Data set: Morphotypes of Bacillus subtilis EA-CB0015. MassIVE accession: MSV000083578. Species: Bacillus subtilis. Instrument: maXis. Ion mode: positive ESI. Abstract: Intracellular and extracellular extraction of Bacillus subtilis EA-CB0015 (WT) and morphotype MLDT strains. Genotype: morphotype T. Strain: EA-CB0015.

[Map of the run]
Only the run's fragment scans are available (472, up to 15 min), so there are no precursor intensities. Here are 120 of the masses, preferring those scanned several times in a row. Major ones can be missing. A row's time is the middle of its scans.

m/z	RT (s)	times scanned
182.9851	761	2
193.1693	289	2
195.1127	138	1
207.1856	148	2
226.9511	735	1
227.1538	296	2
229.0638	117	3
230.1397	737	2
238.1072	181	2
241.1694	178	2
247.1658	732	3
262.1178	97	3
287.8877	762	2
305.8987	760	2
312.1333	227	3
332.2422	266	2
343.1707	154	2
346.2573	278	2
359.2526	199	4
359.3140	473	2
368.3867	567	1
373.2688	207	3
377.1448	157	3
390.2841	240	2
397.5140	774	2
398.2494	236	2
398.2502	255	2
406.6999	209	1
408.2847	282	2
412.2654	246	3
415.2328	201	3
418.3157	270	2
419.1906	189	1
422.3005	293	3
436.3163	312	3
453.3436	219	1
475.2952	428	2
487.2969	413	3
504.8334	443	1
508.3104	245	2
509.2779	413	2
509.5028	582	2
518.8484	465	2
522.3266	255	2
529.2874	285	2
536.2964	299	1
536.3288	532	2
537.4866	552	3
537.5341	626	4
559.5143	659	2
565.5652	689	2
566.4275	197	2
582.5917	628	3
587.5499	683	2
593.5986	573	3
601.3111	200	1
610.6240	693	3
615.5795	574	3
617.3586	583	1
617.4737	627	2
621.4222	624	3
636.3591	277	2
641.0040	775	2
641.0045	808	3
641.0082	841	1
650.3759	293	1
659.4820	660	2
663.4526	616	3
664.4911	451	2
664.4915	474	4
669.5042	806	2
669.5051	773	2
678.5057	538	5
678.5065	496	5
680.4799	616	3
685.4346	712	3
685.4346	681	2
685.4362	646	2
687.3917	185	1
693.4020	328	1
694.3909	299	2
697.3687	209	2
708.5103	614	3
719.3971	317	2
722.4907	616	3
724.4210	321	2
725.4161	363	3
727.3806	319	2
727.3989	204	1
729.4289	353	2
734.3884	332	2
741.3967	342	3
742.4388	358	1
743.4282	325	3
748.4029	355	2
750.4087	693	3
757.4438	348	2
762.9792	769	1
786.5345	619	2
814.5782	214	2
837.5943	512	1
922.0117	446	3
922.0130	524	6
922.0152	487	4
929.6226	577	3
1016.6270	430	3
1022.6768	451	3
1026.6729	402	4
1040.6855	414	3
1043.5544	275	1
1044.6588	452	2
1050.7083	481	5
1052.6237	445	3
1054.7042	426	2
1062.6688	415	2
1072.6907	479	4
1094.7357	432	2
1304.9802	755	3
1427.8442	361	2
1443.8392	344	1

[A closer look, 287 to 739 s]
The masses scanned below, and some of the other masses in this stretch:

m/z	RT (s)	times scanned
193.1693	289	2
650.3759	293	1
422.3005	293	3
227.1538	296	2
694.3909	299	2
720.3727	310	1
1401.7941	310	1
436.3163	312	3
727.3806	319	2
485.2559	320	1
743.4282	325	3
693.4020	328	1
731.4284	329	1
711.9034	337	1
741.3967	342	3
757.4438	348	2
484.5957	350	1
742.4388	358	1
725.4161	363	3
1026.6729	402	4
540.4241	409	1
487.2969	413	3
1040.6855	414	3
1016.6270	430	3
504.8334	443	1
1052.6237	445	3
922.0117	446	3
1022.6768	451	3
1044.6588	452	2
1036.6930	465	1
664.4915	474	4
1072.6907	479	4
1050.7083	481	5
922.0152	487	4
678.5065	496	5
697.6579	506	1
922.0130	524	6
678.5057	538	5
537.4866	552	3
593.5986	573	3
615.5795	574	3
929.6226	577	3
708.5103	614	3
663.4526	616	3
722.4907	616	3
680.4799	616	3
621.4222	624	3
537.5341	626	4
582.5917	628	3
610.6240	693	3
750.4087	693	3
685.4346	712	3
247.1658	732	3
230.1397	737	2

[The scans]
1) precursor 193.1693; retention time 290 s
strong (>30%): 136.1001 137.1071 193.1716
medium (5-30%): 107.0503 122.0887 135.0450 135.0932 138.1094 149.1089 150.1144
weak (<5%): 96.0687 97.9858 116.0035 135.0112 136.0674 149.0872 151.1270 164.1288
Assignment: Ion C12H21N2+, likely [M+H]+ of C12H20N2; structure open. Confidence 0.98. Class: Diazines.
Candidates for C12H20N2 [M+H]+, with the chance of each:
0.49 Pyrazine, trimethyl(3-methylbutyl)-, Cc1nc(C)c(CCC(C)C)nc1C
0.15 2,3,5-Trimethyl-6-(2-methylbutyl)pyrazine, CCC(C)Cc1nc(C)c(C)nc1C
0.36 something else
Peaks:
135.0932 C8H11N2+ loss of C4H10
137.1071 C8H13N2+ loss of C4H8
149.1089 C9H13N2+ loss of C3H8
193.1716 C12H21N2+ precursor

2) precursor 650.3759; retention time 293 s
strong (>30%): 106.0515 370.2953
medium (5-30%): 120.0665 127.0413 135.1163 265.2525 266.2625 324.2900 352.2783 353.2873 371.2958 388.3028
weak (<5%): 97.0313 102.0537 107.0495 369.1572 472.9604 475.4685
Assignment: Tentative composition C31H56NO13+. Confidence 0.65.
Peaks:
106.0515 C3H8NO3+
120.0665 C4H10NO3+
135.1163 C10H15+
265.2525 C18H33O+
324.2900 C20H38NO2+
353.2873 C25H37O+
370.2953 C21H40NO4+

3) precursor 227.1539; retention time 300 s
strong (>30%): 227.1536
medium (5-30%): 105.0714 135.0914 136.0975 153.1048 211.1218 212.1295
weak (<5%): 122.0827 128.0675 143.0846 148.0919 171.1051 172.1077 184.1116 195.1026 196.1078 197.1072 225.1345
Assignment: Ion C15H19N2+, likely [M+H]+ of C15H18N2; structure open. This scan alone may not settle the call. Confidence 0.75.
Peaks:
105.0714 C8H9+
135.0914 C8H11N2+ loss of C7H8
143.0846 C11H11+ loss of C4H8N2
184.1116 C13H14N+ loss of C2H5N
197.1072 C13H13N2+ loss of C2H6
211.1218 C14H15N2+ loss of CH4
227.1536 C15H19N2+ precursor

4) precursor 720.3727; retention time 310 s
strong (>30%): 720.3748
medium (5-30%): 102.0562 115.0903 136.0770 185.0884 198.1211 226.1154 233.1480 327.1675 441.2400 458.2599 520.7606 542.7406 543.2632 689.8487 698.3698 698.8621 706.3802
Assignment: By mass alone: 136.0770 C8H10NO+, 102.0562 C4H8NO2+. No formula scored well. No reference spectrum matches.

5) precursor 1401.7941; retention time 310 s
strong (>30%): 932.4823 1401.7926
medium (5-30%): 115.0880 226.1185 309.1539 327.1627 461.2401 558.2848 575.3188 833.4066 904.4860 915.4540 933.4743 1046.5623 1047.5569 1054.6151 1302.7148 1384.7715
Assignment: Losses from the precursor: NH3 to 1384.7715. By mass alone: 115.0880 C5H11N2O+. No formula scored well. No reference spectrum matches.

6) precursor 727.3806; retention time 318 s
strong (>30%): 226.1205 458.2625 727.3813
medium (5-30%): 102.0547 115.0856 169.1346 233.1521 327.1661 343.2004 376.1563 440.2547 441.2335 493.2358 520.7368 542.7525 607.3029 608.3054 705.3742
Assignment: By mass alone: 115.0856 C5H11N2O+, 102.0547 C4H8NO2+. No formula scored well. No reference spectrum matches.

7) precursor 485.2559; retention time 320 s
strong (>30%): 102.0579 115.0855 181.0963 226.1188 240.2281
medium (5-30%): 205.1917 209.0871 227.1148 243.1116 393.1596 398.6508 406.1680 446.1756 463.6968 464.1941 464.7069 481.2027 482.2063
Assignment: By mass alone: 115.0855 C5H11N2O+. No formula scored well. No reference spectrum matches.

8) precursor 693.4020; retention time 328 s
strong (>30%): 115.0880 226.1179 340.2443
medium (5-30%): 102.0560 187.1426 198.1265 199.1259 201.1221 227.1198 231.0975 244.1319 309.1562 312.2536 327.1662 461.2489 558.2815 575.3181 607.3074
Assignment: Best formula C40H49FN8O2 as [M+H]+; not identified further.
Peaks:
102.0560 C4H8NO2+
115.0880 C5H11N2O+
198.1265 C14H16N+
199.1259 C10H16FN2O+
231.0975 C10H11N6O+
309.1562 C15H17N8+
327.1662 C15H19N8O+

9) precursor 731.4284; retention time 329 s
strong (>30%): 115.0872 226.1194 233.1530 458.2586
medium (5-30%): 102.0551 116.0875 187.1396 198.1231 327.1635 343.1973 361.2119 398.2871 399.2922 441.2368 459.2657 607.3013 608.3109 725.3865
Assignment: By mass alone: 115.0872 C5H11N2O+, 102.0551 C4H8NO2+. No formula scored well. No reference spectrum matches.

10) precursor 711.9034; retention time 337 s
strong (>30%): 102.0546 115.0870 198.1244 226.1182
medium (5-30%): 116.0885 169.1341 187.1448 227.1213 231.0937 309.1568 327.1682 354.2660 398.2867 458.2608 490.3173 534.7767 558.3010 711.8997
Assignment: By mass alone: 115.0870 C5H11N2O+, 102.0546 C4H8NO2+. No formula scored well. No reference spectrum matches.

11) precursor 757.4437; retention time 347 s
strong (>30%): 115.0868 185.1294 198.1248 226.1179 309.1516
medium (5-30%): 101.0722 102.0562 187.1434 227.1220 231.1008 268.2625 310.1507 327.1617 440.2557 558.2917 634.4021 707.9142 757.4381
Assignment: By mass alone: 115.0868 C5H11N2O+, 102.0562 C4H8NO2+, 101.0722 C4H9N2O+. No formula scored well. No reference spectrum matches.

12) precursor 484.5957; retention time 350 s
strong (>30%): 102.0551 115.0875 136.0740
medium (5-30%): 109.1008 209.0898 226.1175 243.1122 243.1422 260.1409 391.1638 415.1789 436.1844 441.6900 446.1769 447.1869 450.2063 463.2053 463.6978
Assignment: By mass alone: 115.0875 C5H11N2O+, 102.0551 C4H8NO2+. No formula scored well. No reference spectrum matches.

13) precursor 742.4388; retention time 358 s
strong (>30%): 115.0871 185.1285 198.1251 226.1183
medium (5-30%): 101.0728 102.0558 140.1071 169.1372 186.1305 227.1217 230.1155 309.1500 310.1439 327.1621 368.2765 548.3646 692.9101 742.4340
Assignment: By mass alone: 115.0871 C5H11N2O+, 102.0558 C4H8NO2+. No formula scored well. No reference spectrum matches.

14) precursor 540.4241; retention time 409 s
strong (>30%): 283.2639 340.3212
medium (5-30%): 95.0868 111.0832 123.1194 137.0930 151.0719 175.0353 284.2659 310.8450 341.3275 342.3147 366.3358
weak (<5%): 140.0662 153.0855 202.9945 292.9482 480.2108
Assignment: Ion C31H58NO6+, likely [M+H]+ of C31H57NO6; structure open. Confidence 0.78. Class: Fatty Acyls.
Candidates for C31H57NO6 [M+H]+, with the chance of each:
0.23 CCCCCCCCCCCCCCCC(=O)OCCN1C(C)(C)CC(OC(=O)CCC(=O)O)CC1(C)C (in silico)
0.77 something else
Peaks:
95.0868 C7H11+
283.2639 C18H35O2+
340.3212 C21H42NO2+
366.3358 C23H44NO2+

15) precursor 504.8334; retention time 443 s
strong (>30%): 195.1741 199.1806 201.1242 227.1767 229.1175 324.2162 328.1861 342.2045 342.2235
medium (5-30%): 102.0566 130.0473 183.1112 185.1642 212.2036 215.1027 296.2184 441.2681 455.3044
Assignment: By mass alone: 102.0566 C4H8NO2+. No formula scored well. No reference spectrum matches.

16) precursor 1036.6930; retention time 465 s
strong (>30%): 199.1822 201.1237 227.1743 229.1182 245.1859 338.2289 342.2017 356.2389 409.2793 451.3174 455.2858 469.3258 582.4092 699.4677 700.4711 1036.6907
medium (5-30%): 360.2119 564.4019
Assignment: Ion C53H94N7O13+, likely [M+H]+ of C53H93N7O13; structure open. Confidence 0.90. Class: Peptidomimetics.
Peaks:
199.1822 C11H23N2O+
201.1237 C9H17N2O3+
245.1859 C12H25N2O3+
1036.6907 C53H94N7O13+ precursor

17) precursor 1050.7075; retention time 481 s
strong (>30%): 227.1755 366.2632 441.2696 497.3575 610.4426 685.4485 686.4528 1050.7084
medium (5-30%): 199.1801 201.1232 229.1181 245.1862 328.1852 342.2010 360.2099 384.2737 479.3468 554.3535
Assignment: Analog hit: Surfactin C | CC(C)CCCCCCCCCC1CC(=O)NC(CCC(=O)O)C(=O)NC(CC(C)C)C(=O)NC(CC(C)C)C(=O)NC(C(C)C)C(=O)NC(CC(=O)O)C(=O)NC(CC(C)C)C(=O)NC(CC(C)C)C(=O)O1 | [M+H]+ | delta +14.0157 | +CH2. So [M+H]+ of C54H95N7O13. Probably one more CH2 (methylated form or homolog); the site is not known. The scaffold is a hypothesis.
Peaks:
227.1755 C12H23N2O2+
229.1181 C10H17N2O4+
245.1862 C12H25N2O3+
1050.7084 C54H96N7O13+ precursor

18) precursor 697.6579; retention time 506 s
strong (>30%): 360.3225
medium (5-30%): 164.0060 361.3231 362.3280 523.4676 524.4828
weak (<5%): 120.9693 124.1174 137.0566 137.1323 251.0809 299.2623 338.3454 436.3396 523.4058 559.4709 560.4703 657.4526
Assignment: Ion formula C44H86N2NaO2+; adduct and structure open. This ion alone may not settle the call. Confidence 0.93.
Peaks:
360.3225 C22H43NNaO+
524.4828 C34H63NNaO+

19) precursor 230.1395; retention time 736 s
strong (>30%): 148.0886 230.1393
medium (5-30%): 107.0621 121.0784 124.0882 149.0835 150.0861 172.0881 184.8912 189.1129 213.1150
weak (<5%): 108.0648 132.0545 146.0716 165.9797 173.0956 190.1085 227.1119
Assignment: Ion formula C12H16N5+; adduct and structure open. Confidence 1.00. Class: Diazines.
Peaks:
107.0621 C6H7N2+
124.0882 C6H10N3+
146.0716 C8H8N3+ loss of C4H8N2
148.0886 C8H10N3+ loss of C4H6N2
149.0835 C7H9N4+ loss of C5H7N
172.0881 C10H10N3+ loss of C2H6N2
189.1129 C10H13N4+ loss of C2H3N
190.1085 C9H12N5+ loss of C3H4
213.1150 C12H13N4+ loss of NH3
230.1393 C12H16N5+ precursor

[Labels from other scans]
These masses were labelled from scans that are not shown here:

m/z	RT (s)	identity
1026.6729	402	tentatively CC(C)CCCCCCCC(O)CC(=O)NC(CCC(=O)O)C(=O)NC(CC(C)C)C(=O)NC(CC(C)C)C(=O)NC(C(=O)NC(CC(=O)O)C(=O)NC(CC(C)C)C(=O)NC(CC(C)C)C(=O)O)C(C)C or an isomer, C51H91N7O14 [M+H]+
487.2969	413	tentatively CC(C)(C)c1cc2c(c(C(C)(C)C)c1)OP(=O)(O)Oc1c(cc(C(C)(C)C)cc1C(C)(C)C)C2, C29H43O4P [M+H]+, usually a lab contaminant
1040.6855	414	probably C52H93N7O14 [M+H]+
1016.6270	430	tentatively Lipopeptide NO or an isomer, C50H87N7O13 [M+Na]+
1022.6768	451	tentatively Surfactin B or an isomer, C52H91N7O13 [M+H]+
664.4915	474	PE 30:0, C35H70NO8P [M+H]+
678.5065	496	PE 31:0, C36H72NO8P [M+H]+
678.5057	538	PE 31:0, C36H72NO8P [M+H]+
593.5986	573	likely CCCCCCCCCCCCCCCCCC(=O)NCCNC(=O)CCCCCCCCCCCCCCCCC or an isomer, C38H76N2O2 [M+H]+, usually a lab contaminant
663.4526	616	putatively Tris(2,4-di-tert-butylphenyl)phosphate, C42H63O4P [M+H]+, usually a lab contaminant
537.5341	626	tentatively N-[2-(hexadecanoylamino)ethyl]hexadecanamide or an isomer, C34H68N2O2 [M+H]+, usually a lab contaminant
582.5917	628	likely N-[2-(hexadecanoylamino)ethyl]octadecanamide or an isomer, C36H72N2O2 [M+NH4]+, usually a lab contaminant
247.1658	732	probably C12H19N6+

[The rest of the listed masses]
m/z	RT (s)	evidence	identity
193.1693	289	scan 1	probably C12H20N2 [M+H]+
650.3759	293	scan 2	tentatively C31H56NO13+
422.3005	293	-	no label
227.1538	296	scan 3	probably C15H18N2 [M+H]+
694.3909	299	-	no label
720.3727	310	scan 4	no label
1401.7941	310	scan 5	no label
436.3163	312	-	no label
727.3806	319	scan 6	no label
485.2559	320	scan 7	no label
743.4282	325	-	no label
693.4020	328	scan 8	probably C40H49FN8O2 [M+H]+
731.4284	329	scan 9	no label
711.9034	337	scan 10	no label
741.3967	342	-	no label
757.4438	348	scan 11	no label
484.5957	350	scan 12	no label
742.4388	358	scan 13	no label
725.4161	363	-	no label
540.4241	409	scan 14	probably C31H57NO6 [M+H]+
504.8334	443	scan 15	no label
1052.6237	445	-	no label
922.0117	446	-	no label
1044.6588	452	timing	probably [M+Na]+ of the molecule that gives 1022.6768 (tentatively Surfactin B or an isomer)
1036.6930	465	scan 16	probably C53H93N7O13 [M+H]+
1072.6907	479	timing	probably [M+Na]+ of the molecule that gives 1050.7083 (C54H95N7O13)
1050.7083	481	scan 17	probably C54H95N7O13 [M+H]+
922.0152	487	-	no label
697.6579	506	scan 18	probably C44H86N2NaO2+
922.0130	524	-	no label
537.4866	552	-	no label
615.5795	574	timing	probably [M+Na]+ of the molecule that gives 593.5986 (C38H76N2O2), usually a lab contaminant
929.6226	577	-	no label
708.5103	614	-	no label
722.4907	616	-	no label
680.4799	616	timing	probably [M+NH4]+ of the molecule that gives 663.4526 (putatively Tris(2,4-di-tert-butylphenyl)phosphate), usually a lab contaminant
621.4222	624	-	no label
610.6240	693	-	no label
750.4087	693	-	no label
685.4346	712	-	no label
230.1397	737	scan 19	C12H16N5+

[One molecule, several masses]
- At 451 s, 2 masses probably come from one molecule, tentatively Surfactin B or an isomer (C52H91N7O13): 1022.6768 [M+H]+ and 1044.6588 [M+Na]+.
- At 481 s, 2 masses probably come from one molecule, C54H95N7O13: 1050.7083 [M+H]+ and 1072.6907 [M+Na]+.
- At 573 s, 2 masses probably come from one molecule, likely CCCCCCCCCCCCCCCCCC(=O)NCCNC(=O)CCCCCCCCCCCCCCCCC or an isomer (C38H76N2O2), usually a lab contaminant: 593.5986 [M+H]+ and 615.5795 [M+Na]+.
- At 616 s, 2 masses probably come from one molecule, putatively Tris(2,4-di-tert-butylphenyl)phosphate (C42H63O4P), usually a lab contaminant: 663.4526 [M+H]+ and 680.4799 [M+NH4]+.